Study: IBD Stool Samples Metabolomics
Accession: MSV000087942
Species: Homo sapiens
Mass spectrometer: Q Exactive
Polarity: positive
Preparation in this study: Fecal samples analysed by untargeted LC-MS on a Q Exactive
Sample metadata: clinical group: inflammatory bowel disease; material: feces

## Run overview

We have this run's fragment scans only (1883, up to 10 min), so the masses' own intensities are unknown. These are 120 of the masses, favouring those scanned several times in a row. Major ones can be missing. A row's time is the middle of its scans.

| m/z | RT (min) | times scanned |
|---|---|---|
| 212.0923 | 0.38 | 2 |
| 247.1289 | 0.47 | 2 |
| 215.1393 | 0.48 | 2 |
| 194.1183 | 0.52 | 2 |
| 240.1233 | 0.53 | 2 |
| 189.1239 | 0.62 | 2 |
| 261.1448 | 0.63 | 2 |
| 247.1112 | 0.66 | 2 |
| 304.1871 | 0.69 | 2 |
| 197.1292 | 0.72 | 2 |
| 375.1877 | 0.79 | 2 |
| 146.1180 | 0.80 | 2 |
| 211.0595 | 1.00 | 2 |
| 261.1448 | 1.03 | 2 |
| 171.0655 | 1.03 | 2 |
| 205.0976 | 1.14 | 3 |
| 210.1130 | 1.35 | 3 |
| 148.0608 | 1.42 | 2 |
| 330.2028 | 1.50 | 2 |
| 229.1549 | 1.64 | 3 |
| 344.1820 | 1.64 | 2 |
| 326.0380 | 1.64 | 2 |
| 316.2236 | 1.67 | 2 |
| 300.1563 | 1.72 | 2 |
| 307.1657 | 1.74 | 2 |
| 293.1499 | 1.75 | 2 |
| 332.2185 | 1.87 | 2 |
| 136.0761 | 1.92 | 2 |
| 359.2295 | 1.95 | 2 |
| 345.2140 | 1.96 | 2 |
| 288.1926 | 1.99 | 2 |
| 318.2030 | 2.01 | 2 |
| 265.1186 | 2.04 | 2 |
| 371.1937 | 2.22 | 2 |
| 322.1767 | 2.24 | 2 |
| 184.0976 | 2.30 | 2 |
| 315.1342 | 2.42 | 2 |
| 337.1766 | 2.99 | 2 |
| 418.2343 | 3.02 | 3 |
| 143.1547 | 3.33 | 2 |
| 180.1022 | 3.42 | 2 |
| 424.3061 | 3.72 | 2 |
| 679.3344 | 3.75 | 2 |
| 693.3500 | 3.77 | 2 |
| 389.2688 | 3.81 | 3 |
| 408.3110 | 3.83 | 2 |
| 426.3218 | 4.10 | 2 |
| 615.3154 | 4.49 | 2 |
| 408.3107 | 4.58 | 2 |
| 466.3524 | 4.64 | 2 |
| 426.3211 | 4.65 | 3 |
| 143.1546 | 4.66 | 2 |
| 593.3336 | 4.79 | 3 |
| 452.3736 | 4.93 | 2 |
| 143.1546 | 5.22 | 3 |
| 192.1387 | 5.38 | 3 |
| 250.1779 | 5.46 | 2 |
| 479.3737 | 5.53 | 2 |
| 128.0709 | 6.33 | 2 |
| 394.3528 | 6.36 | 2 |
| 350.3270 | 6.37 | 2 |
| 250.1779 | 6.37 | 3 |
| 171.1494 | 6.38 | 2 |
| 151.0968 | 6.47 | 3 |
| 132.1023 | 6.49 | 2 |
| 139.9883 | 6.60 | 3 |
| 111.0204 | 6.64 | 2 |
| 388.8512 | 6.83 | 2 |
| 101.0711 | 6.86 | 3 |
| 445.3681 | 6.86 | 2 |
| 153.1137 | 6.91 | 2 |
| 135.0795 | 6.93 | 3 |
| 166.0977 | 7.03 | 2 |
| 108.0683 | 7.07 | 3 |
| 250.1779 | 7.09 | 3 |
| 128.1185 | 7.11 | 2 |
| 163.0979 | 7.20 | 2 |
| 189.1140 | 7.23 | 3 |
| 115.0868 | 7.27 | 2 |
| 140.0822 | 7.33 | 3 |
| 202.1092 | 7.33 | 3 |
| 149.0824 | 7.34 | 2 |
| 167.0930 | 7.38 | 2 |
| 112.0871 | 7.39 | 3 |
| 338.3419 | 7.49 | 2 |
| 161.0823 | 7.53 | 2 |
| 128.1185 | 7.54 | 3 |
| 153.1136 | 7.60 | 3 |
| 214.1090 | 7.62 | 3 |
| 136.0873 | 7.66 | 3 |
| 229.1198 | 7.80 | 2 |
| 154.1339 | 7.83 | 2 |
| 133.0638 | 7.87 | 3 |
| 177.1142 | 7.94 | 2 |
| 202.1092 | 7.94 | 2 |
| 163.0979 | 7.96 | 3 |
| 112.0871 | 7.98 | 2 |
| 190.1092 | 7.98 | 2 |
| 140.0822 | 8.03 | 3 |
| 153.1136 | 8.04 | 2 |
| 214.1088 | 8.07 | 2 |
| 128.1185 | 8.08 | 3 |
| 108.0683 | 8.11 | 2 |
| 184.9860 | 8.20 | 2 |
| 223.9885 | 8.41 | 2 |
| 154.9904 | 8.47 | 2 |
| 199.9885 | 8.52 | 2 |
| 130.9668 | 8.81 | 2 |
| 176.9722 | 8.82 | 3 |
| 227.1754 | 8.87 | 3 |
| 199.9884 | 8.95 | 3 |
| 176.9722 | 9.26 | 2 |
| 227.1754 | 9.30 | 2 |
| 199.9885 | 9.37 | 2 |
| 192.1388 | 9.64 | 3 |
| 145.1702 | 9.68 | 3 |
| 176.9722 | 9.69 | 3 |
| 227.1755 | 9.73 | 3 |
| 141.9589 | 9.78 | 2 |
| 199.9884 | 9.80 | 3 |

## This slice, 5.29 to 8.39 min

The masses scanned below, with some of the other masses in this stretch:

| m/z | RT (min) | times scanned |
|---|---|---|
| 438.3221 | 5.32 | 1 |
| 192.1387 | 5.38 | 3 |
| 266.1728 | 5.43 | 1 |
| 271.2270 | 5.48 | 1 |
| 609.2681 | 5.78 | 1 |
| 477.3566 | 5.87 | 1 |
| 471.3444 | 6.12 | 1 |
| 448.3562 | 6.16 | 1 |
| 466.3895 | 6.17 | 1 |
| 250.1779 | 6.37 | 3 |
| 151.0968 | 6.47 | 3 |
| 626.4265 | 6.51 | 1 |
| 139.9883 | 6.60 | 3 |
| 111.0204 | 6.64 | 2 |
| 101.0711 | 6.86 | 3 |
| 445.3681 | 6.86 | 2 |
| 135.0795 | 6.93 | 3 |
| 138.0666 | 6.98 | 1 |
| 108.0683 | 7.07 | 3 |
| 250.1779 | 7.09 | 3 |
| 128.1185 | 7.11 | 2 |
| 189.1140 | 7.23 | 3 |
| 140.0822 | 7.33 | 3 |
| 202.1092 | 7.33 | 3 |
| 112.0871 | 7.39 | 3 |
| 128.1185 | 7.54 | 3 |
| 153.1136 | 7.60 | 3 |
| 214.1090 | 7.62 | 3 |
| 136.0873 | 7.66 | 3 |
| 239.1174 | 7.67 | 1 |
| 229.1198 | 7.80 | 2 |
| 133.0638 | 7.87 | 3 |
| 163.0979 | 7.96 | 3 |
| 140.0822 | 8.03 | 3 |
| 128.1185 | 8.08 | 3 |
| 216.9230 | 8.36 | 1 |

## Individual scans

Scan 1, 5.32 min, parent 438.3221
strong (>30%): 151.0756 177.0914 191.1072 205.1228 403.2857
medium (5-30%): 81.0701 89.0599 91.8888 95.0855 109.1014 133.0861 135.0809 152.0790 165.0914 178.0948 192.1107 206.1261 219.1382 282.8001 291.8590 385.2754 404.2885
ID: C25H44NO5+; most likely C25H40O5 as [M+NH4]+. No structure assigned.
Fragment ions:
- 403.2857: C25H39O4+ (loss of H2O + NH3)
- 385.2754: C25H37O3+ (loss of 2 H2O + NH3)
- 219.1382: C14H19O2+
- 205.1228: C13H17O2+
- 191.1072: C12H15O2+
- 177.0914: C11H13O2+
- 165.0914: C10H13O2+
- 151.0756: C9H11O2+
- 135.0809: C9H11O+
- 109.1014: C8H13+
- 95.0855: C7H11+
- 81.0701: C6H9+

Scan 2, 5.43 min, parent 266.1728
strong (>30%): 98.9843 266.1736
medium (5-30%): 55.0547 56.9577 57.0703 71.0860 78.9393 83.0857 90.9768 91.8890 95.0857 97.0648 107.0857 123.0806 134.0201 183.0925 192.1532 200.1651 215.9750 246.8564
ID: The ion is C13H25NNaO3+. Another ion of the same compound would help confirm this.
Fragment ions:
- 266.1736: precursor
- 200.1651: C11H22NO2+ (loss of C2H3NaO)
- 123.0806: C8H11O+
- 107.0857: C8H11+
- 97.0648: C6H9O+
- 95.0857: C7H11+
- 83.0857: C6H11+
- 71.0860: C5H11+
- 57.0703: C4H9+
- 55.0547: C4H7+

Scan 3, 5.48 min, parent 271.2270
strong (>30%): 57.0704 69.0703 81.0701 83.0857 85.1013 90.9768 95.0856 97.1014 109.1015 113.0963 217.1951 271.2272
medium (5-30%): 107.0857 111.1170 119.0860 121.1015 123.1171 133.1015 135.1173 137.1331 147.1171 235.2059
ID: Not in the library, but it fragments like FA 14:1 offset by +44.0262 = +C2H4O. So [M+H]+ of C16H30O3. The link is tentative.
Fragment ions:
- 271.2272: precursor
- 235.2059: C16H27O+ (loss of 2 H2O)
- 137.1331: C10H17+
- 135.1173: C10H15+
- 123.1171: C9H15+
- 121.1015: C9H13+
- 113.0963: C7H13O+
- 111.1170: C8H15+
- 109.1015: C8H13+
- 107.0857: C8H11+
- 97.1014: C7H13+
- 95.0856: C7H11+
- 85.1013: C6H13+
- 83.0857: C6H11+
- 81.0701: C6H9+
- 69.0703: C5H9+
- 57.0704: C4H9+

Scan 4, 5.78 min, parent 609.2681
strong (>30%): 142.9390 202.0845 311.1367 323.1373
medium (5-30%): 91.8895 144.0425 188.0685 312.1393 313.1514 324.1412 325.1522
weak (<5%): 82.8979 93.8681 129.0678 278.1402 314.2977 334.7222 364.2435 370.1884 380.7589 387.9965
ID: C33H38N4NaO6+; most likely C33H38N4O6 as [M+Na]+. No structure assigned. Likely class: Tetrapyrroles and derivatives. Another ion of the same compound would help confirm this.
Fragment ions:
- 323.1373: C17H20N2NaO3+
- 313.1514: C13H21N4O5+
- 278.1402: C15H20NO4+
- 202.0845: C10H13NNaO2+
- 188.0685: C9H11NNaO2+
- 144.0425: C7H7NNaO+

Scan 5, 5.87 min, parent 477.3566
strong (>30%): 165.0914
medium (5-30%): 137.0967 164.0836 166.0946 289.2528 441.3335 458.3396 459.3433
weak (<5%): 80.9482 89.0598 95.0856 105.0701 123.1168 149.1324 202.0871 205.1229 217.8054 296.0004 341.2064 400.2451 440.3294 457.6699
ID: C29H49O5+; most likely C29H48O5 as [M+H]+. No structure assigned. Likely class: Prenol lipids.
Fragment ions:
- 458.3396: C29H46O4+•
- 289.2528: C20H33O+
- 205.1229: C13H17O2+
- 165.0914: C10H13O2+
- 149.1324: C11H17+
- 137.0967: C9H13O+
Chance of each structure for C29H48O5 [M+H]+:
- Cc1c(C)c2c(c(C)c1O)CCC(C)(CCCC(C)CCCC(C)(O)CCCC(C)C(=O)O)O2 (in silico), p=15%
- CC1=C(C)C(=O)C(CCC(C)(O)CCCC(C)CCCC(C)CCCC(C)C(=O)O)=C(C)C1=O, p=7%
- none of these, p=78%

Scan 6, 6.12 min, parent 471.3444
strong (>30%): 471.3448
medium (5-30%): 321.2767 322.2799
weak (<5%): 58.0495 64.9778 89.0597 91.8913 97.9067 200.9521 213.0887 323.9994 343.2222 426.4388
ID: C28H48NaO4+; most likely C28H48O4 as [M+Na]+. No structure assigned. Likely class: Prenol lipids. Another ion of the same compound would help confirm this.
Fragment ions:
- 471.3448: precursor
- 321.2767: C19H38NaO2+
- 213.0887: C12H14NaO2+

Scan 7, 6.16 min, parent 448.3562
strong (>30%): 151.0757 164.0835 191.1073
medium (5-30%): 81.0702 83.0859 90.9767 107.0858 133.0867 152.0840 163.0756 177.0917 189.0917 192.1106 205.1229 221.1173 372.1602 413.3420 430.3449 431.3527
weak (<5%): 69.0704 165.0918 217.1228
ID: Candidate ion formulas, none certain: C24H51NO4P+ 0.23. By mass alone: 133.0867 C6H13O3+, 107.0858 C8H11+, 83.0859 C6H11+, 81.0702 C6H9+.

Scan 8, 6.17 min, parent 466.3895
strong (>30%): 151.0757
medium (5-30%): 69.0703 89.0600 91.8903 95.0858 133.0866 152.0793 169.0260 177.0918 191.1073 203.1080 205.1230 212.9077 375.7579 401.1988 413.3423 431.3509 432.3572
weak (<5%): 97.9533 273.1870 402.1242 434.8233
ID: Appears at about the same time as scan 6, and the two masses fit one molecule, C28H48O4, as [M+Na]+ there and [M+NH4]+ here. So this ion is probably C28H52NO4+.
Fragment ions:
- 413.3423: C28H45O2+ (loss of 2 H2O + NH3)
- 205.1230: C13H17O2+
- 203.1080: C13H15O2+
- 191.1073: C12H15O2+
- 177.0918: C11H13O2+
- 151.0757: C9H11O2+
- 95.0858: C7H11+
- 69.0703: C5H9+

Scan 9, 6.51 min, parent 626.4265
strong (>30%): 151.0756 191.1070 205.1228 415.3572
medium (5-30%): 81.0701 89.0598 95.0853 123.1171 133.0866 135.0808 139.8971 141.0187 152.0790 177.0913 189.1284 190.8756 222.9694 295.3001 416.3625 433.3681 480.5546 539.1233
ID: C34H60NO9+; most likely C34H56O9 as [M+NH4]+. No structure assigned. Likely class: Prenol lipids.
Fragment ions:
- 433.3681: C28H49O3+
- 415.3572: C28H47O2+
- 295.3001: C20H39O+
- 205.1228: C13H17O2+
- 191.1070: C12H15O2+
- 189.1284: C13H17O+
- 177.0913: C11H13O2+
- 151.0756: C9H11O2+
- 141.0187: C6H5O4+
- 135.0808: C9H11O+
- 123.1171: C9H15+
- 95.0853: C7H11+
- 81.0701: C6H9+

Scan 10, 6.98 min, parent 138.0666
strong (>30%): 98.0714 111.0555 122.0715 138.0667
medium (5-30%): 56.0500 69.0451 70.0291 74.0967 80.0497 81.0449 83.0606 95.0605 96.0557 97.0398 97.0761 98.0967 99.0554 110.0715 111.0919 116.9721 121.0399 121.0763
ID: Best ion formula, uncertain: C6H8N3O+.
Fragment ions:
- 138.0667: precursor
- 121.0399: C6H5N2O+ (loss of NH3)
- 111.0555: C5H7N2O+ (loss of HCN)
- 110.0715: C5H8N3+ (loss of CO)
- 99.0554: C4H7N2O+ (loss of C2HN)
- 97.0398: C4H5N2O+ (loss of C2H3N)
- 96.0557: C4H6N3+ (loss of C2H2O)
- 95.0605: C5H7N2+ (loss of HNCO)
- 83.0606: C4H7N2+ (loss of C2HNO)
- 81.0449: C4H5N2+ (loss of C2H3NO)
- 80.0497: C5H6N+ (loss of CH2N2O)
- 70.0291: C3H4NO+ (loss of C3H4N2)
- 69.0451: C3H5N2+ (loss of C3H3NO)
- 56.0500: C3H6N+ (loss of C3H2N2O)

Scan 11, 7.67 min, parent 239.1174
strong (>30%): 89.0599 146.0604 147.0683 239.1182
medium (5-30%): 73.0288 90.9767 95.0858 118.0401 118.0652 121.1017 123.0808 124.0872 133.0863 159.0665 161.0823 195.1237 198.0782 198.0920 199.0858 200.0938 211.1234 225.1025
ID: Best ion formula, uncertain: C15H15N2O+. This scan alone may not settle the call.

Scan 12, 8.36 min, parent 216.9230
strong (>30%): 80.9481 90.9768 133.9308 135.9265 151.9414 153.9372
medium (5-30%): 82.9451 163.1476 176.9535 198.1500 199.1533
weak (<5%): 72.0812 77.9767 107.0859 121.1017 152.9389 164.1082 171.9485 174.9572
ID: Likely inorganic or metal-containing ion.

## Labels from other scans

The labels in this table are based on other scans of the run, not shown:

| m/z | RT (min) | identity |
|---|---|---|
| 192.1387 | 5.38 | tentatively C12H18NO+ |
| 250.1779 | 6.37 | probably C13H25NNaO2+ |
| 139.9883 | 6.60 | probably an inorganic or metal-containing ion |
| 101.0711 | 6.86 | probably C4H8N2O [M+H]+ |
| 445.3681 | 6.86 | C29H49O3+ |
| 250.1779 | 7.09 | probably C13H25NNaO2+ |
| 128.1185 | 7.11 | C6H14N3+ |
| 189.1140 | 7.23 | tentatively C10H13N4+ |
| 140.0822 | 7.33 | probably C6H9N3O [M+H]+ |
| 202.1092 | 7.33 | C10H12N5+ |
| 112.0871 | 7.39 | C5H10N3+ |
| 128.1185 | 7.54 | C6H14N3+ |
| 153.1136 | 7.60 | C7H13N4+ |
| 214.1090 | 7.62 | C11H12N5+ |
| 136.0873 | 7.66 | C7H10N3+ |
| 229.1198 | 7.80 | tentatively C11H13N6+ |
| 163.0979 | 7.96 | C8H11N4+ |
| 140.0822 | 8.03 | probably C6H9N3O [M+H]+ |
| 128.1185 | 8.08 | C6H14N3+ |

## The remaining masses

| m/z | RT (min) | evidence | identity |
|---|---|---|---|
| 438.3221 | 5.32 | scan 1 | probably C25H40O5 [M+NH4]+ |
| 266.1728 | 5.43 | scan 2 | probably C13H25NNaO3+ |
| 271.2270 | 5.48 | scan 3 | probably C16H30O3 [M+H]+ |
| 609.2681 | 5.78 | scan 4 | probably C33H38N4O6 [M+Na]+ |
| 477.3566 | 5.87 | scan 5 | probably C29H48O5 [M+H]+ |
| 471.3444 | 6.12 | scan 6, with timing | probably [M+Na]+ of the molecule that gives 466.3895 (C28H48O4) |
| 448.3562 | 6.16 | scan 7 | unassigned |
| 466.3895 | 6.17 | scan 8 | probably C28H48O4 [M+NH4]+ |
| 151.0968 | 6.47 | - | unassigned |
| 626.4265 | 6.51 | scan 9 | probably C34H56O9 [M+NH4]+ |
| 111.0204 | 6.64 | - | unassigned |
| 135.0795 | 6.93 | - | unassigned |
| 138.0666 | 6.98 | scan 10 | tentatively C6H8N3O+ |
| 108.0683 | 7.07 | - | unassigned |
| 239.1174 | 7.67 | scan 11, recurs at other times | tentatively C15H15N2O+ (perhaps background, or a peak's tail) |
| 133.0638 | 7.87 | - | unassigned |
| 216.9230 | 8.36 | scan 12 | probably an inorganic or metal-containing ion |

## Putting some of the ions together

- At 6.17 min, 2 masses probably come from one molecule, C28H48O4: 466.3895 [M+NH4]+ and 471.3444 [M+Na]+.